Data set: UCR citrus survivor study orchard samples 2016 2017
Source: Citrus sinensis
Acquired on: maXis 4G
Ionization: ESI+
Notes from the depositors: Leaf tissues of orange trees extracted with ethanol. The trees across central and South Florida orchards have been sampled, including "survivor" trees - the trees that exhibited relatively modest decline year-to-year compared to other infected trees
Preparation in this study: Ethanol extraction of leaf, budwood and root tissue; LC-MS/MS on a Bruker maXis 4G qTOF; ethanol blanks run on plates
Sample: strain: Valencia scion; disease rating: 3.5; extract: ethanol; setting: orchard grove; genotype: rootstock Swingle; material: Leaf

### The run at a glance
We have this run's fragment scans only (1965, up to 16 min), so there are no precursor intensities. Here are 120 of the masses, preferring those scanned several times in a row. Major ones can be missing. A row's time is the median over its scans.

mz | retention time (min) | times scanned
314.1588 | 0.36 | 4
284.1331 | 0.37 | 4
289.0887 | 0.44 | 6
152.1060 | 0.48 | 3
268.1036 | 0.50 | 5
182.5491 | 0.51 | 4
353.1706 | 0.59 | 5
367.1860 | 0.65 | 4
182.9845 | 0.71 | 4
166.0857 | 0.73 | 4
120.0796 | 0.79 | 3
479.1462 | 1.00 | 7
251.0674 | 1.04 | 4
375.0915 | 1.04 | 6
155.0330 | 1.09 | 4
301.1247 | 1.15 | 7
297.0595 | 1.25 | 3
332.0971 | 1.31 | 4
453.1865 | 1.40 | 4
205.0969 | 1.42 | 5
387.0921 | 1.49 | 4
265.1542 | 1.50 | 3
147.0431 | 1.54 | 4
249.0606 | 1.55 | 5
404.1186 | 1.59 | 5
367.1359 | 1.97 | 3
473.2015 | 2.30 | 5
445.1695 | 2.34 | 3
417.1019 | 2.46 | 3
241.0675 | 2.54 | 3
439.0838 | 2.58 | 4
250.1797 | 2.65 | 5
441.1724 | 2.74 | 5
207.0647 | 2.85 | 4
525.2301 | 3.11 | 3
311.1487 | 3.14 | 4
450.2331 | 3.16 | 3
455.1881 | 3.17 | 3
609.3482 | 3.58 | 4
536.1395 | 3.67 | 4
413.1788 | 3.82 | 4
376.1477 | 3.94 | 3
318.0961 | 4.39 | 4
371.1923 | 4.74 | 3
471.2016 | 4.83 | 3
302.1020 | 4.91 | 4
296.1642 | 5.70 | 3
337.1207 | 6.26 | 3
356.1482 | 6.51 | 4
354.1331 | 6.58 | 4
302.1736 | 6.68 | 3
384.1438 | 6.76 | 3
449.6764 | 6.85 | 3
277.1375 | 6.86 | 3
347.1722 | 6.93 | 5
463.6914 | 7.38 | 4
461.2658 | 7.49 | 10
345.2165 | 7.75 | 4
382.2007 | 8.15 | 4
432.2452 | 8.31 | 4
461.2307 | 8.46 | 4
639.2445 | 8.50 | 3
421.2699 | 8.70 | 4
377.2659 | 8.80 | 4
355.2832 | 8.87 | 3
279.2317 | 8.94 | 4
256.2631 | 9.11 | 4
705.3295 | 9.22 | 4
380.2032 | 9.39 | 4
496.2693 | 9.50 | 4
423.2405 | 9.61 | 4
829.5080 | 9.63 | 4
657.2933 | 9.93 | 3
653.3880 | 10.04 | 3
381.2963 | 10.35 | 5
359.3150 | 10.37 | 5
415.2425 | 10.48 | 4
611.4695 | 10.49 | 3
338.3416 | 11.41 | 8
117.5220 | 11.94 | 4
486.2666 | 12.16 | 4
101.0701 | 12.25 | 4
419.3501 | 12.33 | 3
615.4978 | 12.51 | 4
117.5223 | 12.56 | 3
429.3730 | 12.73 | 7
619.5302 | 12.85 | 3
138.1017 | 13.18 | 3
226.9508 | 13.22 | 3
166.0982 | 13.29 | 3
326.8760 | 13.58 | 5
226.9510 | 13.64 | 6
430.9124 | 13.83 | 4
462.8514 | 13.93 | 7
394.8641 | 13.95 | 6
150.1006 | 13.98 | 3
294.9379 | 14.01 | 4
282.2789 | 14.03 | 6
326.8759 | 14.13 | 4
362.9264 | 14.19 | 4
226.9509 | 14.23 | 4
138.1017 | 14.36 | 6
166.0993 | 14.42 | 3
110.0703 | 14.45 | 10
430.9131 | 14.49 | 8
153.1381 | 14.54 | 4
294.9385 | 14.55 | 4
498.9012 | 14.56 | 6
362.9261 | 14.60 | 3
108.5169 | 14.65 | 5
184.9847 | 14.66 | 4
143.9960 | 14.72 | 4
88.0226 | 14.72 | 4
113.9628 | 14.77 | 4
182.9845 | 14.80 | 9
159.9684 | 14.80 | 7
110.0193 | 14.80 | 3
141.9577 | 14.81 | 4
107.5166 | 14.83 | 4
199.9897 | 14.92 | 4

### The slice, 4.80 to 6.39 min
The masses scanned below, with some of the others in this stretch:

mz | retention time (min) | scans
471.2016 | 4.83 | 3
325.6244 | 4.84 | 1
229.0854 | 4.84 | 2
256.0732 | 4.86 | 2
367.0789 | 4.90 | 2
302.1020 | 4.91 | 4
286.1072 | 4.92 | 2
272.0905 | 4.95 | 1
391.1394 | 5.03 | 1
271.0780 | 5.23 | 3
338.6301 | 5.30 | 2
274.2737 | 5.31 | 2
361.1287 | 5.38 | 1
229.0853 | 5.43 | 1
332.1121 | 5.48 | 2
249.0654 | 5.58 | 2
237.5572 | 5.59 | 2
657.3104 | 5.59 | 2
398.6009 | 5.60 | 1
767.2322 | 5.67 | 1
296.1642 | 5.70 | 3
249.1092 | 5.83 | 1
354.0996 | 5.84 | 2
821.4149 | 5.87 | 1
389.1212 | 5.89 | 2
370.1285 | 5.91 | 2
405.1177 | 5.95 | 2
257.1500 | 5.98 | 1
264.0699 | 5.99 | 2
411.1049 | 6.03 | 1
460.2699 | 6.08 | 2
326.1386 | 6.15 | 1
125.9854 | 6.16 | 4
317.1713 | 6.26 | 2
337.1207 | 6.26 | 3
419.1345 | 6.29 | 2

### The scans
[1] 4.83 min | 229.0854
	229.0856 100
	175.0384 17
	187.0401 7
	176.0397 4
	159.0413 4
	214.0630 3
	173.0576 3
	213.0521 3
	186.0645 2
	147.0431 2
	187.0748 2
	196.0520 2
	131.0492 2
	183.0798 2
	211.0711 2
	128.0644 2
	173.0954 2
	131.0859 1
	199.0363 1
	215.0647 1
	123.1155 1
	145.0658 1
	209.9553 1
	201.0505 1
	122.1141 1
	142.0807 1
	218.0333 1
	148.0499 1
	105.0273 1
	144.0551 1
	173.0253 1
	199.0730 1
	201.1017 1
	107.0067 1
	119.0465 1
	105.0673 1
The ion is C14H13O3+. Possibly formed in the source. Confidence 1.00.
Peak assignments:
131.0492 C9H7O+ (loss of C5H6O2)
131.0859 C10H11+ (loss of C4H2O3)
145.0658 C10H9O+ (loss of C4H4O2)
147.0431 C9H7O2+ (loss of C5H6O)
173.0954 C12H13O+ (loss of C2O2)
175.0384 C10H7O3+ (loss of C4H6)
183.0798 C13H11O+ (loss of CH2O2)
187.0401 C11H7O3+ (loss of C3H6)
187.0748 C12H11O2+ (loss of C2H2O)
229.0856 C14H13O3+ (precursor)

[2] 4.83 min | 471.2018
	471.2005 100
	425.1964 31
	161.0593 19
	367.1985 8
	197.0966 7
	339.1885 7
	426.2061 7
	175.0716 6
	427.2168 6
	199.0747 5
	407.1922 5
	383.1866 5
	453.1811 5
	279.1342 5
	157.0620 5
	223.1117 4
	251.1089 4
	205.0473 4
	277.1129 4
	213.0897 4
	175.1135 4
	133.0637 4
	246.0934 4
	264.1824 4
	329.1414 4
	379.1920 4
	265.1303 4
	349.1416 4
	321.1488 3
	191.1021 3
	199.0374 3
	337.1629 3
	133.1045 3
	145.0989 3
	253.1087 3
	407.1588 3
Likely Limonin, CC1(C)OC2CC(=O)OCC23C1CC(=O)C1(C)C3CCC2(C)C(c3ccoc3)OC(=O)C3OC321 or a close isomer (C26H30O8, [M+H]+). Confidence 0.77.
Ranked candidates for C26H30O8 [M+H]+:
0.32 Limonin, CC1(C)OC2CC(=O)OCC23C1CC(=O)C1(C)C3CCC2(C)C(c3ccoc3)OC(=O)C3OC321
0.11 CC1(O)CC2CC(=O)OCC23C1CC(=O)C1(C)C3CCC2(C)C(c3ccoc3)OC(=O)C3OC321
0.09 CC1(C)OC2CC(=O)OCC23C1CC(=O)C1(C)C3CCC2(C)C(c3ccco3)OC(=O)C3OC321
0.04 CC1(C)OC2CCC(=O)OC23C1CC(=O)C1(C)C3CCC2(C)C(c3ccoc3)OC(=O)C3OC321
0.44 other
Peak assignments:
133.0637 C9H9O+
161.0593 C10H9O2+
197.0966 C14H13O+
199.0374 C12H7O3+
199.0747 C13H11O2+
213.0897 C14H13O2+
223.1117 C16H15O+
253.1087 C13H17O5+
321.1488 C21H21O3+
337.1629 C18H25O6+
349.1416 C22H21O4+
379.1920 C24H27O4+ (loss of C2H4O4)
383.1866 C23H27O5+ (loss of C3H4O3)
425.1964 C25H29O6+ (loss of CH2O2)
471.2005 C26H31O8+ (precursor)

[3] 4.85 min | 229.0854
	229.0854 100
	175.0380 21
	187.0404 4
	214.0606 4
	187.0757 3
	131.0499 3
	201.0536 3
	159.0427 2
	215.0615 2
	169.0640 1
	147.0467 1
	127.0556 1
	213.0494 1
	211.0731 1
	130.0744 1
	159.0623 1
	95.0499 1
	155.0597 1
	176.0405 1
The ion is C14H13O3+. Possibly formed in the source. Confidence 1.00.
Peak assignments:
95.0499 C6H7O+
131.0499 C9H7O+ (loss of C5H6O2)
159.0427 C10H7O2+ (loss of C4H6O)
169.0640 C12H9O+ (loss of C2H4O2)
175.0380 C10H7O3+ (loss of C4H6)
187.0757 C12H11O2+ (loss of C2H2O)
201.0536 C12H9O3+ (loss of C2H4)
211.0731 C14H11O2+ (loss of H2O)
229.0854 C14H13O3+ (precursor)

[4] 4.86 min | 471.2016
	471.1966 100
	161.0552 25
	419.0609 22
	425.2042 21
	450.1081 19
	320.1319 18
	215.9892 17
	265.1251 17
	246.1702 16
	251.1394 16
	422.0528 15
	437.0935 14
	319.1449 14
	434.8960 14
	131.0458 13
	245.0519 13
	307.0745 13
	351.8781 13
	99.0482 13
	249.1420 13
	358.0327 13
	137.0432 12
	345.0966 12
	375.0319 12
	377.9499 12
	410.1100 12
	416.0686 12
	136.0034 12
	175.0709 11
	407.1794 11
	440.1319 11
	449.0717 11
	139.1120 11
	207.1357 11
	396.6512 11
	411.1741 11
The ion is C26H31O8+. This scan alone may not settle the call. Some main peaks are unassigned, so the spectrum may be mixed.

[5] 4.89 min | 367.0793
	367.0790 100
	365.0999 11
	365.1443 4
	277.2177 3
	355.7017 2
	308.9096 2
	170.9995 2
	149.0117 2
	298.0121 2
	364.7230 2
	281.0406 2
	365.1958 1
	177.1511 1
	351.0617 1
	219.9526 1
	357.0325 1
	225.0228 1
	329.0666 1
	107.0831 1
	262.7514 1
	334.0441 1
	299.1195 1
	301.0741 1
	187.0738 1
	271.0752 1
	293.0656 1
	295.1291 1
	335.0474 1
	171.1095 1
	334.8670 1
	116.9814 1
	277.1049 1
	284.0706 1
Best ion formula, uncertain: C18H16NaO7+. This scan alone may not settle the call.

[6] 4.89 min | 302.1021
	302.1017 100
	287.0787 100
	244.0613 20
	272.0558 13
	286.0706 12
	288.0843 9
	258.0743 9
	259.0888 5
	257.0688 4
Likely formula C16H15NO5 ([M+H]+, ion C16H16NO5+). Confidence 0.97.
Ranked candidates for C16H15NO5 [M+H]+:
0.32 Citpressine I, COc1cc(O)c2c(=O)c3ccc(O)c(OC)c3n(C)c2c1
0.09 grandisine I, COc1cc(O)c2c(=O)c3ccc(OC)c(O)c3n(C)c2c1
0.59 other
Peak assignments:
244.0613 C13H10NO4+ (loss of C3H6O)
258.0743 C14H12NO4+ (loss of C2H4O)
272.0558 C14H10NO5+ (loss of C2H6)
286.0706 C15H12NO5+ (loss of CH4)
302.1017 C16H16NO5+ (precursor)

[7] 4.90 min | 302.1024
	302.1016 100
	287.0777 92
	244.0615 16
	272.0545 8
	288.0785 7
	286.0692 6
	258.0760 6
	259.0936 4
Likely formula C16H15NO5 ([M+H]+, ion C16H16NO5+). Confidence 0.96.
Ranked candidates for C16H15NO5 [M+H]+:
0.32 Citpressine I, COc1cc(O)c2c(=O)c3ccc(O)c(OC)c3n(C)c2c1
0.09 grandisine I, COc1cc(O)c2c(=O)c3ccc(OC)c(O)c3n(C)c2c1
0.59 other
Peak assignments:
244.0615 C13H10NO4+ (loss of C3H6O)
258.0760 C14H12NO4+ (loss of C2H4O)
272.0545 C14H10NO5+ (loss of C2H6)
286.0692 C15H12NO5+ (loss of CH4)
302.1016 C16H16NO5+ (precursor)

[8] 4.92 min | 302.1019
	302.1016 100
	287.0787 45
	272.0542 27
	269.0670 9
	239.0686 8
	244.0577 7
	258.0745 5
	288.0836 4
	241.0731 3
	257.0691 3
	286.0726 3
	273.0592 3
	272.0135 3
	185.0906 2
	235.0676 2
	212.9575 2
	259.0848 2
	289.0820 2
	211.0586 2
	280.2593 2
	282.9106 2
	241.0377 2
Likely formula C16H15NO5 ([M+H]+, ion C16H16NO5+). Confidence 0.95.
Ranked candidates for C16H15NO5 [M+H]+:
0.32 Citpressine I, COc1cc(O)c2c(=O)c3ccc(O)c(OC)c3n(C)c2c1
0.09 grandisine I, COc1cc(O)c2c(=O)c3ccc(OC)c(O)c3n(C)c2c1
0.59 other
Peak assignments:
211.0586 C10H11O5+ (loss of C6H5N)
239.0686 C15H11O3+ (loss of CH5NO2)
258.0745 C14H12NO4+ (loss of C2H4O)
272.0542 C14H10NO5+ (loss of C2H6)
286.0726 C15H12NO5+ (loss of CH4)
302.1016 C16H16NO5+ (precursor)

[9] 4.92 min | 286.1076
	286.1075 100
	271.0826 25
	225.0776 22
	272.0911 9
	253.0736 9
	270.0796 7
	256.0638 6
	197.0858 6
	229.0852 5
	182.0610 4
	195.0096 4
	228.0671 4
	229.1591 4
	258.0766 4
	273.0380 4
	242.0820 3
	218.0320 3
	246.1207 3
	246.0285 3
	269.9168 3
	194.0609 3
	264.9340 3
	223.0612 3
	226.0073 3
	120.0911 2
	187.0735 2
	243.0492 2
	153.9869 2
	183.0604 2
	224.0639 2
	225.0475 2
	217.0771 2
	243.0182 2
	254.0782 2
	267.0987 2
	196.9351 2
Likely formula C16H15NO4 ([M+H]+, ion C16H16NO4+). Confidence 0.90. Likely class: Quinolines and derivatives.
Ranked candidates for C16H15NO4 [M+H]+:
0.19 Arborinine, COc1cc2c(c(O)c1OC)c(=O)c1ccccc1n2C
0.15 2-hydroxy-1,3-dimethoxy-10-methylacridin-9-one, COc1cc2c(c(OC)c1O)c(=O)c1ccccc1n2C
0.05 1-Hydroxy-3,4-dimethoxy-10-methylacridan-9-one, COc1cc(O)c2c(=O)c3ccccc3n(C)c2c1OC
0.61 other
Peak assignments:
182.0610 C12H8NO+
187.0735 C12H11O2+ (loss of C4H5NO2)
194.0609 C13H8NO+ (loss of C3H8O3)
228.0671 C13H10NO3+ (loss of C3H6O)
229.0852 C14H13O3+ (loss of C2H3NO)
242.0820 C14H12NO3+ (loss of C2H4O)
258.0766 C14H12NO4+ (loss of C2H4)
272.0911 C15H14NO4+ (loss of CH2)
286.1075 C16H16NO4+ (precursor)

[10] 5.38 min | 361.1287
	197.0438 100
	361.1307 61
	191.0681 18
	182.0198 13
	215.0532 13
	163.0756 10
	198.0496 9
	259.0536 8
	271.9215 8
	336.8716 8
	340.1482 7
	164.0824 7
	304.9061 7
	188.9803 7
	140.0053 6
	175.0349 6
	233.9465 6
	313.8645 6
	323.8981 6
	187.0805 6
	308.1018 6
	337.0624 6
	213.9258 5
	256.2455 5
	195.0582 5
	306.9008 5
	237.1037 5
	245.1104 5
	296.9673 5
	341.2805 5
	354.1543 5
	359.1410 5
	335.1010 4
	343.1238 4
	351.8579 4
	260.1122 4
Likely formula C19H20O7 ([M+H]+, ion C19H21O7+). Confidence 0.81.
Peak assignments:
163.0756 C10H11O2+
197.0438 C9H9O5+
215.0532 C9H11O6+
361.1307 C19H21O7+ (precursor)

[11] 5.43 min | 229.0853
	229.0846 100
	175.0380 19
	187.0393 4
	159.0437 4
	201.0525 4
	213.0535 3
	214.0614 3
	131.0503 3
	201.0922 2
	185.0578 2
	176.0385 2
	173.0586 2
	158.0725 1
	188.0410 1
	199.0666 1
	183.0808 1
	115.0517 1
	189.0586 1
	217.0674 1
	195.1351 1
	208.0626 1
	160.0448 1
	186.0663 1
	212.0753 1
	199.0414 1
The ion is C14H13O3+. Confidence 1.00. Likely class: Coumarins and derivatives.
Peak assignments:
131.0503 C9H7O+ (loss of C5H6O2)
159.0437 C10H7O2+ (loss of C4H6O)
173.0586 C11H9O2+ (loss of C3H4O)
175.0380 C10H7O3+ (loss of C4H6)
183.0808 C13H11O+ (loss of CH2O2)
185.0578 C12H9O2+ (loss of C2H4O)
187.0393 C11H7O3+ (loss of C3H6)
201.0525 C12H9O3+ (loss of C2H4)
201.0922 C13H13O2+ (loss of CO)
213.0535 C13H9O3+ (loss of CH4)
229.0846 C14H13O3+ (precursor)

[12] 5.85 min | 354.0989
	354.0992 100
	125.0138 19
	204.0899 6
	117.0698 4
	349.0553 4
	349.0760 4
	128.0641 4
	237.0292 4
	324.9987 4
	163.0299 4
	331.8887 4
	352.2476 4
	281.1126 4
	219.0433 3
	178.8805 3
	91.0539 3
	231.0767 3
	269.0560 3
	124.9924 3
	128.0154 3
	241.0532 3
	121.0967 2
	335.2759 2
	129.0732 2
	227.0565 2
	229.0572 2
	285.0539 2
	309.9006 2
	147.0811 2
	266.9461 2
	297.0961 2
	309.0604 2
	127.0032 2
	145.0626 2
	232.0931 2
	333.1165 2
Low-mass fragments fit 127.0032 C5H3O4+, 117.0698 C9H9+, 91.0539 C7H7+.

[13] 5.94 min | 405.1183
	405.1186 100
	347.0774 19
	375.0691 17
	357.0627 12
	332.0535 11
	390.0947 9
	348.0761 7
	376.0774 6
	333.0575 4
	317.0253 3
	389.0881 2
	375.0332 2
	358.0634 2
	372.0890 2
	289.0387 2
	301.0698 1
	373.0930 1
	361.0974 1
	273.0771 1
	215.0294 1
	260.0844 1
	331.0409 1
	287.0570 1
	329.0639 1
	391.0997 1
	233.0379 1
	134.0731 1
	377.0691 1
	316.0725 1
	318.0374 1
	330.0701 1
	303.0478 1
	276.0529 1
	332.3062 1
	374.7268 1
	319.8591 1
Likely formula C20H20O9 ([M+H]+, ion C20H21O9+). Confidence 0.94. Likely class: Flavonoids.
Peak assignments:
273.0771 C15H13O5+
287.0570 C15H11O6+
301.0698 C16H13O6+
303.0478 C15H11O7+
329.0639 C17H13O7+ (loss of C3H8O2)
347.0774 C17H15O8+ (loss of C3H6O)
357.0627 C18H13O8+
373.0930 C19H17O8+ (loss of CH4O)
375.0691 C18H15O9+ (loss of C2H6)
389.0881 C19H17O9+ (loss of CH4)
405.1186 C20H21O9+ (precursor)

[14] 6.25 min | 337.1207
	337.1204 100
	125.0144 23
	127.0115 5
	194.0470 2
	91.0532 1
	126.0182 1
[M+H]+ of C19H17ClN4. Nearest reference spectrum Fenbuconazole, N#CC(CCc1ccc(Cl)cc1)(Cn1cncn1)c1ccccc1; the fit is partial, so an isomer is as likely. Class: Phenylpropanoids and polyketides > Linear 1,3-diarylpropanoids.
Peak assignments:
91.0532 C7H7+
125.0144 C7H6Cl+
194.0470 C9H9ClN3+
337.1204 C19H18ClN4+ (precursor)

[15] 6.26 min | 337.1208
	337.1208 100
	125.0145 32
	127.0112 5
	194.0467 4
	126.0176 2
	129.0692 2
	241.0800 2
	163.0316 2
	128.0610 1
Neutral formula C19H17ClN4 ([M+H]+); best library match Fenbuconazole, SMILES N#CC(CCc1ccc(Cl)cc1)(Cn1cncn1)c1ccccc1. Belongs to Phenylpropanoids and polyketides / Linear 1,3-diarylpropanoids.
Peak assignments:
125.0145 C7H6Cl+ chlorobenzyl
129.0692 C10H9+
163.0316 C10H8Cl+
194.0467 C9H9ClN3+
337.1208 C19H18ClN4+ (precursor)

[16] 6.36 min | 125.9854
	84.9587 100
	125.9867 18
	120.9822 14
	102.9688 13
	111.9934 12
Probably not a sample metabolite as such: calcium adduct ion, CaC3H4NO2+. Confidence 0.89.

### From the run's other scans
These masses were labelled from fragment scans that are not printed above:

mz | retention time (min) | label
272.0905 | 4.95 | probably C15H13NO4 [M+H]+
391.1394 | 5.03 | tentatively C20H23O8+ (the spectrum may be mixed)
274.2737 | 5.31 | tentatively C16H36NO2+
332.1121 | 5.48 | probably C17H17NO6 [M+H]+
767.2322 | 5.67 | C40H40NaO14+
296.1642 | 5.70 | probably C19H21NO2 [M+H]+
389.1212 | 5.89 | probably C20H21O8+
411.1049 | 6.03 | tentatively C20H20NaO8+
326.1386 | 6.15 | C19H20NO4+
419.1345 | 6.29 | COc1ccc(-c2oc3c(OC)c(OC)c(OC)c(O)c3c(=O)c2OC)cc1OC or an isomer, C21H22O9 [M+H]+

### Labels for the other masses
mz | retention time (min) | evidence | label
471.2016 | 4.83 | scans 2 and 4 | likely Limonin or an isomer, C26H30O8 [M+H]+
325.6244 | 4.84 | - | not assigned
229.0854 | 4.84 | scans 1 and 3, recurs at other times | C14H13O3+ (perhaps background, or a peak's tail)
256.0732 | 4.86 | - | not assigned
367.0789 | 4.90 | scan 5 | tentatively C18H16NaO7+
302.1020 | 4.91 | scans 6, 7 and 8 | probably C16H15NO5 [M+H]+
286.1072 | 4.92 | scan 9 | probably C16H15NO4 [M+H]+
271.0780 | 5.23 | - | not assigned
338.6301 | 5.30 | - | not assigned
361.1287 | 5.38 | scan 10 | probably C19H20O7 [M+H]+
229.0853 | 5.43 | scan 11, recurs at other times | C14H13O3+ (perhaps background, or a peak's tail)
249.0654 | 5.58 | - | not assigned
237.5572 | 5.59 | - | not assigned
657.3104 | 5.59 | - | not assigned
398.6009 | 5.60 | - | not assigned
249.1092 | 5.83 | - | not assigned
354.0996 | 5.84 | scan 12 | not assigned
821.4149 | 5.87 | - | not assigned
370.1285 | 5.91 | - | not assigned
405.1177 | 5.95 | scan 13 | probably C20H20O9 [M+H]+
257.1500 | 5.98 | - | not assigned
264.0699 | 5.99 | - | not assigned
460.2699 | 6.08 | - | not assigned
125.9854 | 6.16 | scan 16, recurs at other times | probably a calcium adduct ion (perhaps background, or a peak's tail)
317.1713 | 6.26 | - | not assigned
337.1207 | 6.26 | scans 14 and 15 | putatively Fenbuconazole, C19H17ClN4 [M+H]+